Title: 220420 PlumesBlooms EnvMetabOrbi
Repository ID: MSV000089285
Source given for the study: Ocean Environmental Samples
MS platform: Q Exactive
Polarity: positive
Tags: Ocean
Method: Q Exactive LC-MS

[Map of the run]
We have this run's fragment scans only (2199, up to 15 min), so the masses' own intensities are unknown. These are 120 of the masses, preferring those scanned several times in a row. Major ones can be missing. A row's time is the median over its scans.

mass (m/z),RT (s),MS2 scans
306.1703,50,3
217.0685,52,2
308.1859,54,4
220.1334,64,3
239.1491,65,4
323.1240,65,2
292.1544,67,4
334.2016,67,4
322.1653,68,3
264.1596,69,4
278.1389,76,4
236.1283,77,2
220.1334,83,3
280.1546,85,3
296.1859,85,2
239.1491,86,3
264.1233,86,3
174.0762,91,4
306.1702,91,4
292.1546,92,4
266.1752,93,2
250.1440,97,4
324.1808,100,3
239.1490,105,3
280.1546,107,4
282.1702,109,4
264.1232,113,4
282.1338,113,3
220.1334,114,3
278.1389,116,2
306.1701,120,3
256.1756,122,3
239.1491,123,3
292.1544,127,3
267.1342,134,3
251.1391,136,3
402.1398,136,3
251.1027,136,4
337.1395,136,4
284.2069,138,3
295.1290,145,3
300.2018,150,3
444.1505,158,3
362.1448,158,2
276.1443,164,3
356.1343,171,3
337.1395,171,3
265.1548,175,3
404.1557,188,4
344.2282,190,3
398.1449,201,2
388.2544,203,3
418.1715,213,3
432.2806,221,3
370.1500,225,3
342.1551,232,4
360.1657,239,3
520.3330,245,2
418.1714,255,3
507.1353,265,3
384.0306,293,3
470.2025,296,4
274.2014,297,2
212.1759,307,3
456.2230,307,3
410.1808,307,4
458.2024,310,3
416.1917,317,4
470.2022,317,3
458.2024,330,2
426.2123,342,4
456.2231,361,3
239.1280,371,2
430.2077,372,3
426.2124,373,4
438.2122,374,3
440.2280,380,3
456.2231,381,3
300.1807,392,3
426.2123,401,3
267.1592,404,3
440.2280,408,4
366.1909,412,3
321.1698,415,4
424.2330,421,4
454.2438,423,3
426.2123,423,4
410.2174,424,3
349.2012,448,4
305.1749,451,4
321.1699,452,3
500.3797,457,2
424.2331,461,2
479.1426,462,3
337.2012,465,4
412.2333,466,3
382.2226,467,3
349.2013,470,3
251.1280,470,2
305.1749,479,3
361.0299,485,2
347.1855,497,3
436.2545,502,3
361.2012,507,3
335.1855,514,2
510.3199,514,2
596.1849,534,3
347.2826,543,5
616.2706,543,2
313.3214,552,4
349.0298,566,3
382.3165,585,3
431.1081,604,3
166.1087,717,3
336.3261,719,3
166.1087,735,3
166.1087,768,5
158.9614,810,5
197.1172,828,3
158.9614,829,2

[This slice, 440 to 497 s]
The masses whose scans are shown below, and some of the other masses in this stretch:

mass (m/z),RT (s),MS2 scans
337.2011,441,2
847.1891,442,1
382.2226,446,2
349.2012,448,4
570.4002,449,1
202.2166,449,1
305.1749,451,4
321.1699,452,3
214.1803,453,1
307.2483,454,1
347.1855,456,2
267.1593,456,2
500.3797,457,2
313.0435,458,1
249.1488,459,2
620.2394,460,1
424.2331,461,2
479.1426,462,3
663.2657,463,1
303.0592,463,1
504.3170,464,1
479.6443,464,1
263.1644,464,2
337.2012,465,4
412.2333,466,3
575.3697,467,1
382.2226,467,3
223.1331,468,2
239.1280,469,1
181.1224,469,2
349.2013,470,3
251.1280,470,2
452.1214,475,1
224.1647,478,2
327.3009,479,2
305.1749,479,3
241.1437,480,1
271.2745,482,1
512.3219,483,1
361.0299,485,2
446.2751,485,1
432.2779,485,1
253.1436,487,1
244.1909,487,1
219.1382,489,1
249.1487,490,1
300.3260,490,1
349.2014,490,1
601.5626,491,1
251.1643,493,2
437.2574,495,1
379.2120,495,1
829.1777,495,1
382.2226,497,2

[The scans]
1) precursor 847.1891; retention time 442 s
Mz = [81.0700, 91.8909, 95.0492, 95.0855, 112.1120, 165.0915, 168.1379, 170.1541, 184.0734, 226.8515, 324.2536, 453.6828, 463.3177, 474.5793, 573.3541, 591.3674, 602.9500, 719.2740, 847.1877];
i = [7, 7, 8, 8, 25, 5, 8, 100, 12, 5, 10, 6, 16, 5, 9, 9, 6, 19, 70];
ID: Low-mass fragments fit 170.1541 C10H20NO+, 165.0915 C10H13O2+, 112.1120 C7H14N+, 95.0855 C7H11+, 95.0492 C6H7O+, 81.0700 C6H9+. No formula scored well. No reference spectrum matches.

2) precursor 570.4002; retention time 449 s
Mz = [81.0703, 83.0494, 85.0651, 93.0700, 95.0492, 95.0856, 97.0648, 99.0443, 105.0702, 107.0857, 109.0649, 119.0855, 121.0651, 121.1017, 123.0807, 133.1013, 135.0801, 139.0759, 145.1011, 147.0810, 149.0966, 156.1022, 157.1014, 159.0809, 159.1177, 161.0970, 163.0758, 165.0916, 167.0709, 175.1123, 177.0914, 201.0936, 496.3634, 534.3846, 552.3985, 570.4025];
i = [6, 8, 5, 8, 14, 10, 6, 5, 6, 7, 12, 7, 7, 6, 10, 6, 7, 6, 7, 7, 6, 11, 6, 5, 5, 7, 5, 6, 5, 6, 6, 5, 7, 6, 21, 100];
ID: Low-mass fragments fit 167.0709 C9H11O3+, 165.0916 C10H13O2+, 157.1014 C12H13+, 156.1022 C8H14NO2+, 149.0966 C10H13O+, 145.1011 C11H13+, 139.0759 C8H11O2+, 133.1013 C10H13+, 123.0807 C8H11O+, 121.1017 C9H13+, 121.0651 C8H9O+, 119.0855 C9H11+, 109.0649 C7H9O+, 107.0857 C8H11+, 105.0702 C8H9+, 99.0443 C5H7O2+, 97.0648 C6H9O+, 95.0856 C7H11+, 95.0492 C6H7O+, 93.0700 C7H9+, 85.0651 C5H9O+, 83.0494 C5H7O+, 81.0703 C6H9+. No formula scored well. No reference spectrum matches.

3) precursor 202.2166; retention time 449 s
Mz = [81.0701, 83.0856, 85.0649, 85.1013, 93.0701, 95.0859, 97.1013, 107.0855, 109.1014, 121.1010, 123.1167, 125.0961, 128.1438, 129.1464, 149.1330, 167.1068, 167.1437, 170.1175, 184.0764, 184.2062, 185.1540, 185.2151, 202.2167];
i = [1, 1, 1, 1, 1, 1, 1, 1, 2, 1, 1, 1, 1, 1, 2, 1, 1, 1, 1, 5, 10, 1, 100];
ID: Ion C12H28NO+, likely [M+H]+ of C12H27NO; structure open.

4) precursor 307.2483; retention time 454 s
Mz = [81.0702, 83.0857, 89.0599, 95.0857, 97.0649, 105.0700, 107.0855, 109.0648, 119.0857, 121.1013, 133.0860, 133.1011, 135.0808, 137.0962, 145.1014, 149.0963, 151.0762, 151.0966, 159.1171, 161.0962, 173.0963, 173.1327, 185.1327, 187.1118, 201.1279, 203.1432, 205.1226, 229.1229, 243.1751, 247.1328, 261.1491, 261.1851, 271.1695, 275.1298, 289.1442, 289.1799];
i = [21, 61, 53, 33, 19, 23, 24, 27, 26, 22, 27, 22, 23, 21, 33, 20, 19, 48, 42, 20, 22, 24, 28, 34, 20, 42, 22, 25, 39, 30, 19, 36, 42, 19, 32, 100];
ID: Low-mass fragments fit 151.0966 C6H15O4+, 133.0860 C6H13O3+, 107.0855 C8H11+, 105.0700 C8H9+, 97.0649 C6H9O+, 95.0857 C7H11+, 89.0599 C4H9O2+, 83.0857 C6H11+, 81.0702 C6H9+. No formula scored well. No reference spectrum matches.

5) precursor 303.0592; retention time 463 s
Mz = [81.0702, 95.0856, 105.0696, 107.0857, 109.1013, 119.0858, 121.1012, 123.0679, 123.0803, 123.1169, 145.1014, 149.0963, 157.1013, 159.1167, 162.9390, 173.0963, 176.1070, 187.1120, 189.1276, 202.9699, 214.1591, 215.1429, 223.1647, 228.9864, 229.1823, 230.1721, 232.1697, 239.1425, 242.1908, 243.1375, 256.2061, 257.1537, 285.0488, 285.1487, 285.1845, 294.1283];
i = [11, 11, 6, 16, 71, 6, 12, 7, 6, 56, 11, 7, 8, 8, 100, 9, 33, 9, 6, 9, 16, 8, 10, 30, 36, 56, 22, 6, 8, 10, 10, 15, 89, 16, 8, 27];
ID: Ion C13H20BrO3+, likely [M+H]+ of C13H19BrO3; structure open. Estimated probability 0.89.
Annotated peaks:
m/z 81.0702 C6H9+
m/z 95.0856 C7H11+
m/z 105.0696 C8H9+ loss of C5H11BrO3
m/z 107.0857 C8H11+ loss of C5H9BrO3
m/z 109.1013 C8H13+ loss of C5H7BrO3
m/z 119.0858 C9H11+ loss of C4H9BrO3
m/z 121.1012 C9H13+ loss of C4H7BrO3
m/z 123.0803 C8H11O+ loss of C5H9BrO2
m/z 123.1169 C9H15+ loss of C4H5BrO3
m/z 145.1014 C11H13+
m/z 149.0963 C10H13O+ loss of C3H7BrO2
m/z 157.1013 C12H13+
m/z 159.1167 C12H15+
m/z 162.9390 C4H4BrO2+ loss of C9H16O
m/z 173.0963 C12H13O+
m/z 187.1120 C13H15O+
m/z 189.1276 C13H17O+
m/z 202.9699 C7H8BrO2+ loss of C6H12O
m/z 228.9864 C9H10BrO2+ loss of C4H10O
m/z 285.0488 C13H18BrO2+ loss of H2O

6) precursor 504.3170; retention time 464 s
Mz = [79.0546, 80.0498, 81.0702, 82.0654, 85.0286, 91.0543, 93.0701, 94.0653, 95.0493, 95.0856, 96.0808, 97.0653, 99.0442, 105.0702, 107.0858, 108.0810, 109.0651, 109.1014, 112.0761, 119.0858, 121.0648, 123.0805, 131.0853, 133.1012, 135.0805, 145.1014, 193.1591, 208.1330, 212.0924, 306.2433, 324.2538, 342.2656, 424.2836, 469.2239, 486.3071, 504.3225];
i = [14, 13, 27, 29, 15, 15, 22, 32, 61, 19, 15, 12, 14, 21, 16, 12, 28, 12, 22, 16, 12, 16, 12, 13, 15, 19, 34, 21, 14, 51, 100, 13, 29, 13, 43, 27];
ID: Ion C25H46NO9+, likely [M+H]+ of C25H45NO9; structure open. Estimated probability 0.90.
Annotated peaks:
m/z 79.0546 C6H7+
m/z 80.0498 C5H6N+
m/z 81.0702 C6H9+
m/z 82.0654 C5H8N+
m/z 85.0286 C4H5O2+
m/z 91.0543 C7H7+
m/z 93.0701 C7H9+
m/z 94.0653 C6H8N+
m/z 95.0493 C6H7O+
m/z 95.0856 C7H11+
m/z 96.0808 C6H10N+
m/z 97.0653 C6H9O+
m/z 99.0442 C5H7O2+
m/z 105.0702 C8H9+
m/z 107.0858 C8H11+
m/z 108.0810 C7H10N+
m/z 109.0651 C7H9O+
m/z 109.1014 C8H13+
m/z 112.0761 C6H10NO+
m/z 119.0858 C9H11+
m/z 121.0648 C8H9O+
m/z 123.0805 C8H11O+
m/z 131.0853 C10H11+
m/z 133.1012 C10H13+
m/z 135.0805 C9H11O+
m/z 145.1014 C11H13+
m/z 193.1591 C13H21O+
m/z 208.1330 C12H18NO2+
m/z 212.0924 C10H14NO4+
m/z 306.2433 C19H32NO2+ loss of C6H14O7
m/z 324.2538 C19H34NO3+ loss of C6H12O6
m/z 424.2836 C24H40O6+•
m/z 486.3071 C25H44NO8+ loss of H2O
m/z 504.3225 C25H46NO9+ (precursor)

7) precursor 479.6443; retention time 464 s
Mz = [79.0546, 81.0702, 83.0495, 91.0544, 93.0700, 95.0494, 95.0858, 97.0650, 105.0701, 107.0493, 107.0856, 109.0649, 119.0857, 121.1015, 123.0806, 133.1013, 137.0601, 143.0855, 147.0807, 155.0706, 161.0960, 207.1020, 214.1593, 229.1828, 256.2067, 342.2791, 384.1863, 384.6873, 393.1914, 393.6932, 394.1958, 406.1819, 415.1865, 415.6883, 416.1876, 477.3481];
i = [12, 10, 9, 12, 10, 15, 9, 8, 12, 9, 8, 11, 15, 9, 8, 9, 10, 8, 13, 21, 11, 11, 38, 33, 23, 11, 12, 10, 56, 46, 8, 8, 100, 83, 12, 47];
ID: Low-mass fragments fit 155.0706 C8H11O3+, 143.0855 C11H11+, 137.0601 C8H9O2+, 133.1013 C10H13+, 123.0806 C8H11O+, 121.1015 C9H13+, 119.0857 C9H11+, 109.0649 C7H9O+, 107.0856 C8H11+, 107.0493 C7H7O+, 105.0701 C8H9+, 97.0650 C6H9O+, 95.0858 C7H11+, 95.0494 C6H7O+, 93.0700 C7H9+, 91.0544 C7H7+, 83.0495 C5H7O+, 81.0702 C6H9+, 79.0546 C6H7+. No formula scored well. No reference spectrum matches.

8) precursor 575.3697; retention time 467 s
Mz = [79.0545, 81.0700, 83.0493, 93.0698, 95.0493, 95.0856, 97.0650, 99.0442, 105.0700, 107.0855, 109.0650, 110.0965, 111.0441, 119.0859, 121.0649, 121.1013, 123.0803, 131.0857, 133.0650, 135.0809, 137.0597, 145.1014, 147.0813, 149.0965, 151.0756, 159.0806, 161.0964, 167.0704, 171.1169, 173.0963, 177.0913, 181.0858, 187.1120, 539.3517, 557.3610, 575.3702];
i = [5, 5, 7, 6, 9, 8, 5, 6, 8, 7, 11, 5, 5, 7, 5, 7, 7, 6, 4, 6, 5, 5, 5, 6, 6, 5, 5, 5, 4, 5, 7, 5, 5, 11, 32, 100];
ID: Low-mass fragments fit 171.1169 C13H15+, 167.0704 C9H11O3+, 151.0756 C9H11O2+, 149.0965 C10H13O+, 145.1014 C11H13+, 137.0597 C8H9O2+, 135.0809 C9H11O+, 131.0857 C10H11+, 123.0803 C8H11O+, 121.1013 C9H13+, 121.0649 C8H9O+, 119.0859 C9H11+, 111.0441 C6H7O2+, 110.0965 C7H12N+, 109.0650 C7H9O+, 107.0855 C8H11+, 105.0700 C8H9+, 99.0442 C5H7O2+, 97.0650 C6H9O+, 95.0856 C7H11+, 95.0493 C6H7O+, 93.0698 C7H9+, 83.0493 C5H7O+, 81.0700 C6H9+, 79.0545 C6H7+. No formula scored well. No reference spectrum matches.

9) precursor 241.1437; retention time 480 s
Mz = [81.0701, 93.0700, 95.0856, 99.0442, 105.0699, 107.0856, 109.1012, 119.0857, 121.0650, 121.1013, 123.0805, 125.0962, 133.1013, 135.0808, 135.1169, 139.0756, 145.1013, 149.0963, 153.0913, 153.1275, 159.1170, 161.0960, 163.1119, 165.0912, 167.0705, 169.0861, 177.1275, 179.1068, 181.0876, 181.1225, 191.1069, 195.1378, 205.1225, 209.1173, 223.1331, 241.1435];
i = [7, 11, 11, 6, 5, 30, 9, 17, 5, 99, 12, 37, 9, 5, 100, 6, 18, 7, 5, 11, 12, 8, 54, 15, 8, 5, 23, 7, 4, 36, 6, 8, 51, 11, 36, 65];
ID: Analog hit: 3-Butylidene-6,7-dihydroxy-4,5,6,7-tetrahydro-2-benzofuran-1(3H)-one | CCC=Cc1oc(O)c2c1CCC(O)C2O | [M+H]+ | delta +16.0313 | +CH4. So [M+H]+ of C13H20O4. The link is tentative.
Annotated peaks:
m/z 81.0701 C6H9+ loss of C7H12O4
m/z 93.0700 C7H9+ loss of C6H12O4
m/z 95.0856 C7H11+ loss of C6H10O4
m/z 105.0699 C8H9+ loss of C5H12O4
m/z 107.0856 C8H11+ loss of C5H10O4
m/z 109.1012 C8H13+ loss of C5H8O4
m/z 119.0857 C9H11+ loss of C4H10O4
m/z 121.0650 C8H9O+ loss of C5H12O3
m/z 121.1013 C9H13+ loss of C4H8O4
m/z 123.0805 C8H11O+ loss of C5H10O3
m/z 125.0962 C8H13O+ loss of C5H8O3
m/z 133.1013 C10H13+ loss of C3H8O4
m/z 135.0808 C9H11O+ loss of C4H10O3
m/z 135.1169 C10H15+ loss of C3H6O4
m/z 139.0756 C8H11O2+ loss of C5H10O2
m/z 145.1013 C11H13+
m/z 149.0963 C10H13O+ loss of C3H8O3
m/z 153.0913 C9H13O2+ loss of C4H8O2
m/z 153.1275 C10H17O+ loss of C3H4O3
m/z 159.1170 C12H15+
m/z 161.0960 C11H13O+
m/z 163.1119 C11H15O+ loss of C2H6O3
m/z 165.0912 C10H13O2+ loss of C3H8O2
m/z 177.1275 C12H17O+ loss of CH2O2 + H2O
m/z 179.1068 C11H15O2+ loss of C2H6O2
m/z 181.1225 C11H17O2+ loss of C2H4O2
m/z 195.1378 C12H19O2+ loss of CH2O2
m/z 205.1225 C13H17O2+ loss of 2 H2O
m/z 223.1331 C13H19O3+ loss of H2O
m/z 241.1435 C13H21O4+ (precursor)

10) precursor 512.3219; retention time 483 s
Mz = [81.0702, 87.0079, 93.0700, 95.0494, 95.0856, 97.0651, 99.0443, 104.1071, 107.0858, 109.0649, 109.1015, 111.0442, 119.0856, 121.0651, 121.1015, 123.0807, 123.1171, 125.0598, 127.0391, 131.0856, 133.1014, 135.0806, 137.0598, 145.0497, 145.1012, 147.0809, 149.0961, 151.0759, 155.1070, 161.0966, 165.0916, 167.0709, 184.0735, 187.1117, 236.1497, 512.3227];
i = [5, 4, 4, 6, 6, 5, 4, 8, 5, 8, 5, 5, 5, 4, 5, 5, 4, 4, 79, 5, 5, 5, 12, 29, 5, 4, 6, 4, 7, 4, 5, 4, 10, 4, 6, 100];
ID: Composition C27H46NO8+; not identified further. Estimated probability 0.99.
Annotated peaks:
m/z 81.0702 C6H9+
m/z 87.0079 C3H3O3+
m/z 93.0700 C7H9+
m/z 95.0494 C6H7O+
m/z 95.0856 C7H11+
m/z 97.0651 C6H9O+
m/z 99.0443 C5H7O2+
m/z 104.1071 C5H14NO+
m/z 107.0858 C8H11+
m/z 109.0649 C7H9O+
m/z 109.1015 C8H13+
m/z 111.0442 C6H7O2+
m/z 119.0856 C9H11+
m/z 121.0651 C8H9O+
m/z 121.1015 C9H13+
m/z 123.0807 C8H11O+
m/z 123.1171 C9H15+
m/z 125.0598 C7H9O2+
m/z 127.0391 C6H7O3+
m/z 131.0856 C10H11+
m/z 133.1014 C10H13+
m/z 135.0806 C9H11O+
m/z 137.0598 C8H9O2+
m/z 145.0497 C6H9O4+
m/z 145.1012 C11H13+
m/z 147.0809 C10H11O+
m/z 149.0961 C10H13O+
m/z 151.0759 C9H11O2+
m/z 155.1070 C9H15O2+
m/z 161.0966 C11H13O+
m/z 165.0916 C10H13O2+
m/z 167.0709 C9H11O3+
m/z 187.1117 C13H15O+
m/z 236.1497 C10H22NO5+
m/z 512.3227 C27H46NO8+ (precursor)

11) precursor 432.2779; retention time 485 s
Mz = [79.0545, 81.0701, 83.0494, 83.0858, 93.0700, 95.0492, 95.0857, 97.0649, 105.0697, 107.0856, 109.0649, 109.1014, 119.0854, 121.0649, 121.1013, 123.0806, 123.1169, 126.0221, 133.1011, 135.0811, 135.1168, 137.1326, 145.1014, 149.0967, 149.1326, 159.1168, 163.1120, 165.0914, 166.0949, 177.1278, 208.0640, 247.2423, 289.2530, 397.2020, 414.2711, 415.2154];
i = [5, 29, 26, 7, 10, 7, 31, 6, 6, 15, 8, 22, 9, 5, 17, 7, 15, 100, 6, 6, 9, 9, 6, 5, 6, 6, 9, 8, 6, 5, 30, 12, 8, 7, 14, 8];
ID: Ion C22H42NO5S+, likely [M+H]+ of C22H41NO5S; structure open. Estimated probability 0.81.
Annotated peaks:
m/z 79.0545 C6H7+
m/z 81.0701 C6H9+
m/z 83.0494 C5H7O+
m/z 83.0858 C6H11+
m/z 93.0700 C7H9+
m/z 95.0492 C6H7O+
m/z 95.0857 C7H11+
m/z 97.0649 C6H9O+
m/z 105.0697 C8H9+
m/z 107.0856 C8H11+
m/z 109.0649 C7H9O+
m/z 109.1014 C8H13+
m/z 119.0854 C9H11+
m/z 121.0649 C8H9O+
m/z 121.1013 C9H13+
m/z 123.0806 C8H11O+
m/z 123.1169 C9H15+
m/z 126.0221 C2H8NO3S+
m/z 133.1011 C10H13+
m/z 135.0811 C9H11O+
m/z 135.1168 C10H15+
m/z 137.1326 C10H17+
m/z 145.1014 C11H13+
m/z 149.0967 C10H13O+
m/z 149.1326 C11H17+
m/z 159.1168 C12H15+
m/z 163.1120 C11H15O+
m/z 165.0914 C10H13O2+
m/z 177.1278 C12H17O+
m/z 208.0640 C7H14NO4S+
m/z 247.2423 C18H31+ loss of C4H11NO5S
m/z 289.2530 C20H33O+

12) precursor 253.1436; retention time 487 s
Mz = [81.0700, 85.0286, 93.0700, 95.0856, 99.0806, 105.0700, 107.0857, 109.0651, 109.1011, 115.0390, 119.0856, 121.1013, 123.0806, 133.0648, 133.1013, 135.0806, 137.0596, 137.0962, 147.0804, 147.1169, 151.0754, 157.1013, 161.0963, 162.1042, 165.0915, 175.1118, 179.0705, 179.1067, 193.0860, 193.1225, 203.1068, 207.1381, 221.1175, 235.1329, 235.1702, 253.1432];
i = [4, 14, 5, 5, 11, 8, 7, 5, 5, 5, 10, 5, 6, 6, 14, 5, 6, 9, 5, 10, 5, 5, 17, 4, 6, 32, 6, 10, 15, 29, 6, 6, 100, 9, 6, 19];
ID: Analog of Methyl jasmonate (CCC=CCC1C(=O)CCC1CC(=O)OC); mass difference +27.9949, +CO. Likely C14H20O4, observed as [M+H]+. The formula is firmer than the structure.
Annotated peaks:
m/z 81.0700 C6H9+ loss of C8H12O4
m/z 85.0286 C4H5O2+ loss of C10H16O2
m/z 93.0700 C7H9+ loss of C7H12O4
m/z 95.0856 C7H11+ loss of C7H10O4
m/z 105.0700 C8H9+ loss of C6H12O4
m/z 107.0857 C8H11+ loss of C6H10O4
m/z 109.0651 C7H9O+ loss of C7H12O3
m/z 109.1011 C8H13+ loss of C6H8O4
m/z 119.0856 C9H11+ loss of C5H10O4
m/z 121.1013 C9H13+ loss of C5H8O4
m/z 123.0806 C8H11O+ loss of C6H10O3
m/z 133.0648 C9H9O+ loss of C5H12O3
m/z 133.1013 C10H13+ loss of C4H8O4
m/z 135.0806 C9H11O+ loss of C5H10O3
m/z 137.0596 C8H9O2+ loss of C6H12O2
m/z 137.0962 C9H13O+ loss of C5H8O3
m/z 147.0804 C10H11O+ loss of C4H10O3
m/z 147.1169 C11H15+ loss of C3H6O4
m/z 151.0754 C9H11O2+ loss of C5H10O2
m/z 161.0963 C11H13O+ loss of C3H8O3
m/z 165.0915 C10H13O2+ loss of C4H8O2
m/z 175.1118 C12H15O+ loss of C2H6O3
m/z 179.0705 C10H11O3+ loss of C4H10O
m/z 179.1067 C11H15O2+ loss of C3H6O2
m/z 193.0860 C11H13O3+ loss of C3H8O
m/z 193.1225 C12H17O2+ loss of C2H4O2
m/z 203.1068 C13H15O2+
m/z 207.1381 C13H19O2+ loss of CH2O2
m/z 221.1175 C13H17O3+ loss of CH4O
m/z 235.1329 C14H19O3+ loss of H2O
m/z 253.1432 C14H21O4+ (precursor)

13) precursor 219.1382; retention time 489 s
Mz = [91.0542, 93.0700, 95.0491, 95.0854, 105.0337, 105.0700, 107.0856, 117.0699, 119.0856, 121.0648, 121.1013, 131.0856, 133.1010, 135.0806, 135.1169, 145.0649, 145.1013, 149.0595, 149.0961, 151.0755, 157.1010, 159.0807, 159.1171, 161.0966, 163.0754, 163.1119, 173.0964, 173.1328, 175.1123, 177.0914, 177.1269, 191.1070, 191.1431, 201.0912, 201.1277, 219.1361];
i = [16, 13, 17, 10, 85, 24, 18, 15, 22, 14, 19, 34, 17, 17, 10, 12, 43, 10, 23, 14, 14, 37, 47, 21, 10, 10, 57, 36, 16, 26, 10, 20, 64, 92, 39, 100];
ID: Composition C14H19O2+; not identified further. Estimated probability 1.00.
Annotated peaks:
m/z 91.0542 C7H7+ loss of C7H12O2
m/z 93.0700 C7H9+ loss of C7H10O2
m/z 95.0491 C6H7O+ loss of C8H12O
m/z 95.0854 C7H11+ loss of C7H8O2
m/z 105.0337 C7H5O+ loss of C7H14O
m/z 105.0700 C8H9+ loss of C6H10O2
m/z 107.0856 C8H11+ loss of C6H8O2
m/z 117.0699 C9H9+ loss of C5H10O2
m/z 119.0856 C9H11+ loss of C5H8O2
m/z 121.0648 C8H9O+ loss of C6H10O
m/z 121.1013 C9H13+ loss of C5H6O2
m/z 131.0856 C10H11+ loss of C4H8O2
m/z 133.1010 C10H13+ loss of C4H6O2
m/z 135.0806 C9H11O+ loss of C5H8O
m/z 135.1169 C10H15+ loss of C4H4O2
m/z 145.0649 C10H9O+ loss of C4H10O
m/z 145.1013 C11H13+ loss of C3H6O2
m/z 149.0595 C9H9O2+ loss of C5H10
m/z 149.0961 C10H13O+ loss of C4H6O
m/z 151.0755 C9H11O2+ loss of C5H8
m/z 157.1010 C12H13+ loss of C2H6O2
m/z 159.0807 C11H11O+ loss of C3H8O
m/z 159.1171 C12H15+ loss of C2H4O2
m/z 161.0966 C11H13O+ loss of C3H6O
m/z 163.0754 C10H11O2+ loss of C4H8
m/z 163.1119 C11H15O+ loss of C3H4O
m/z 173.0964 C12H13O+ loss of C2H6O
m/z 173.1328 C13H17+ loss of CH2O2
m/z 175.1123 C12H15O+ loss of C2H4O
m/z 177.0914 C11H13O2+ loss of C3H6
m/z 177.1269 C12H17O+ loss of C2H2O
m/z 191.1070 C12H15O2+ loss of C2H4
m/z 191.1431 C13H19O+ loss of CO
m/z 201.1277 C14H17O+ loss of H2O
m/z 219.1361 C14H19O2+ (precursor)

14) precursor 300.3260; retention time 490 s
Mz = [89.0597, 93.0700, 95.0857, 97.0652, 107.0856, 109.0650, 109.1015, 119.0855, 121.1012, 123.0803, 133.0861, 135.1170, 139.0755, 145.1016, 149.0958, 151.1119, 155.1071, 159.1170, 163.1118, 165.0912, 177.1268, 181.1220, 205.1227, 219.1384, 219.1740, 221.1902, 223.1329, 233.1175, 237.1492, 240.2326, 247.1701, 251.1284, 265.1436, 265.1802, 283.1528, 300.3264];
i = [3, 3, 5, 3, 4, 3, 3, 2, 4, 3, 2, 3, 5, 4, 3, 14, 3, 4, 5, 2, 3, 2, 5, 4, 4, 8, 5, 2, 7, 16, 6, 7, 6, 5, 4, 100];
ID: Low-mass fragments fit 97.0652 C6H9O+, 95.0857 C7H11+, 93.0700 C7H9+, 89.0597 C4H9O2+. No formula scored well. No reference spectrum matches.

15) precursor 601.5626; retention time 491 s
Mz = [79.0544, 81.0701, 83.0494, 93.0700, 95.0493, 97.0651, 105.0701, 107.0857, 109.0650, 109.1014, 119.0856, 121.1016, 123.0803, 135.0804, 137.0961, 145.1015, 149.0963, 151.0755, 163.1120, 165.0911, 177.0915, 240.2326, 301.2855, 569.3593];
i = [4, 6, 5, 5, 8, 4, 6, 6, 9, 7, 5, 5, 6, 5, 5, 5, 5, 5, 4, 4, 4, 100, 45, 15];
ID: Tentative composition C34H73N4O4+. Estimated probability 0.78.
Annotated peaks:
m/z 79.0544 C6H7+
m/z 81.0701 C6H9+
m/z 83.0494 C5H7O+
m/z 93.0700 C7H9+
m/z 95.0493 C6H7O+
m/z 97.0651 C6H9O+
m/z 105.0701 C8H9+
m/z 107.0857 C8H11+
m/z 109.0650 C7H9O+
m/z 109.1014 C8H13+
m/z 119.0856 C9H11+
m/z 121.1016 C9H13+
m/z 123.0803 C8H11O+
m/z 135.0804 C9H11O+
m/z 137.0961 C9H13O+
m/z 145.1015 C11H13+
m/z 149.0963 C10H13O+
m/z 151.0755 C9H11O2+
m/z 163.1120 C11H15O+
m/z 165.0911 C10H13O2+
m/z 177.0915 C11H13O2+
m/z 240.2326 C15H30NO+
m/z 301.2855 C17H37N2O2+

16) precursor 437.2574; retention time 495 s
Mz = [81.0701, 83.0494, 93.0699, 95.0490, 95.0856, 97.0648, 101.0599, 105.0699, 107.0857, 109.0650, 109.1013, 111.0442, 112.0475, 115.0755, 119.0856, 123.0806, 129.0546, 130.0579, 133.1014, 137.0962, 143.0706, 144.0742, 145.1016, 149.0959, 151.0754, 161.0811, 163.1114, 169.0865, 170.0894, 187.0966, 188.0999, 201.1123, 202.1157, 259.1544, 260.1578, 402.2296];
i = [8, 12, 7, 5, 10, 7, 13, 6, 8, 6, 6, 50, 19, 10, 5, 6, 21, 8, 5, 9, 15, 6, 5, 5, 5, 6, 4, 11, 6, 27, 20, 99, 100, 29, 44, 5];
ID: Composition C20H38NO9+; not identified further. What was isolated is the M+1 isotope of that ion. Estimated probability 0.96.

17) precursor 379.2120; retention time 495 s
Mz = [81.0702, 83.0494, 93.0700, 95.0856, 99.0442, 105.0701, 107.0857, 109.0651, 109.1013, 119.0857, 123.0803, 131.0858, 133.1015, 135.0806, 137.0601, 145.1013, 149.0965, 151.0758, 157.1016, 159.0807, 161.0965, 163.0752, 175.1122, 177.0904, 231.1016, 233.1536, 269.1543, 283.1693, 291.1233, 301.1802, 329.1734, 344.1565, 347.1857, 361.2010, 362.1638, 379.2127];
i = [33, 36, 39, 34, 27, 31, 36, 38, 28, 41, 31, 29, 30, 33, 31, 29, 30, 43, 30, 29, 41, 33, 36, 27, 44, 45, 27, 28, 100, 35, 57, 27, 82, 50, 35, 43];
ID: Tentative composition C21H31O6+. Estimated probability 0.81.
Annotated peaks:
m/z 81.0702 C6H9+
m/z 83.0494 C5H7O+
m/z 93.0700 C7H9+
m/z 95.0856 C7H11+
m/z 99.0442 C5H7O2+
m/z 105.0701 C8H9+
m/z 107.0857 C8H11+
m/z 109.0651 C7H9O+
m/z 109.1013 C8H13+
m/z 119.0857 C9H11+
m/z 123.0803 C8H11O+
m/z 131.0858 C10H11+
m/z 133.1015 C10H13+
m/z 135.0806 C9H11O+
m/z 137.0601 C8H9O2+
m/z 145.1013 C11H13+
m/z 149.0965 C10H13O+
m/z 151.0758 C9H11O2+
m/z 157.1016 C12H13+
m/z 159.0807 C11H11O+
m/z 161.0965 C11H13O+
m/z 163.0752 C10H11O2+
m/z 175.1122 C12H15O+
m/z 177.0904 C11H13O2+
m/z 231.1016 C14H15O3+ loss of C7H16O3
m/z 233.1536 C15H21O2+ loss of C6H10O4
m/z 269.1543 C18H21O2+
m/z 283.1693 C19H23O2+
m/z 291.1233 C16H19O5+ loss of C5H12O
m/z 301.1802 C19H25O3+ loss of C2H6O3
m/z 347.1857 C20H27O5+ loss of CH4O
m/z 361.2010 C21H29O5+ loss of H2O
m/z 379.2127 C21H31O6+ (precursor)

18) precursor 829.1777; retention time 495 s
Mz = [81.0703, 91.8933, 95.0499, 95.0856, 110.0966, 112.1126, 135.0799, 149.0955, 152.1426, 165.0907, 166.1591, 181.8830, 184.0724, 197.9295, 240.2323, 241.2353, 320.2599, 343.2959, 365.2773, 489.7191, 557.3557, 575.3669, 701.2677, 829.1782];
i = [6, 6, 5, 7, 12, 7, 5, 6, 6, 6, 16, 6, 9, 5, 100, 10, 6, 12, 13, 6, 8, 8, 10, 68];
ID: Low-mass fragments fit 166.1591 C11H20N+, 112.1126 C7H14N+, 110.0966 C7H12N+, 95.0856 C7H11+, 81.0703 C6H9+. No formula scored well. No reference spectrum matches.

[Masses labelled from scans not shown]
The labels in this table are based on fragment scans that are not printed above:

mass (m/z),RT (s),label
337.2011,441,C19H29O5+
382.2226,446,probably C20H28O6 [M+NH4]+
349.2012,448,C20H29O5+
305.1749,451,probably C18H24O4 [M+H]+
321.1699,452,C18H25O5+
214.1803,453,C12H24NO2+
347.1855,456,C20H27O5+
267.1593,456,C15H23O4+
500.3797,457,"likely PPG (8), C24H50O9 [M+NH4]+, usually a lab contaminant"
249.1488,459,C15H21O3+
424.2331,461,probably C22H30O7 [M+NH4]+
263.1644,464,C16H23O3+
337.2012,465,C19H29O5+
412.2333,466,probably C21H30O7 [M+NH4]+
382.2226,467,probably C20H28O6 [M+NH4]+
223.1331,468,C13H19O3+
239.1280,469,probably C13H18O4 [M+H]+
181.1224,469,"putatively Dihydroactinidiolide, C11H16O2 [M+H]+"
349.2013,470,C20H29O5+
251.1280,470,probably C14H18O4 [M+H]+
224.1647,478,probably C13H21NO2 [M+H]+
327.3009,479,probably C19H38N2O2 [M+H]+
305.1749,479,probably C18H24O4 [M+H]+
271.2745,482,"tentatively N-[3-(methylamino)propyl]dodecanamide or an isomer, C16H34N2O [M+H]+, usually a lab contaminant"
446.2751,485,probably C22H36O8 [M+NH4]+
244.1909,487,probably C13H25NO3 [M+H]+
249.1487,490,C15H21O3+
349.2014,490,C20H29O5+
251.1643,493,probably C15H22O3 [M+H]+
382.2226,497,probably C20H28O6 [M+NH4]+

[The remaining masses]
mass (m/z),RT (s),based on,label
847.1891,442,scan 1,unassigned
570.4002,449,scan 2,unassigned
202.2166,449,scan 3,probably C12H27NO [M+H]+
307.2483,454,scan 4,unassigned
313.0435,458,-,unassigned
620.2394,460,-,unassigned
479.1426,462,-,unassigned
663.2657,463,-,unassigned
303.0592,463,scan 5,probably C13H19BrO3 [M+H]+
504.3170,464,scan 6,probably C25H45NO9 [M+H]+
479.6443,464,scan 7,unassigned
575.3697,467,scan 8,unassigned
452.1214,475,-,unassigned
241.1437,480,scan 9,probably C13H20O4 [M+H]+
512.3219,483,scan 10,C27H46NO8+
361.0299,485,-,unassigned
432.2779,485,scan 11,probably C22H41NO5S [M+H]+
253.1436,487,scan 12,probably C14H20O4 [M+H]+
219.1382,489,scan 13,C14H19O2+
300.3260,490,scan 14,unassigned
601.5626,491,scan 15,tentatively C34H73N4O4+
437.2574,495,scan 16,perhaps an isotope peak of C20H38NO9+
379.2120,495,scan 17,tentatively C21H31O6+
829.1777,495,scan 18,unassigned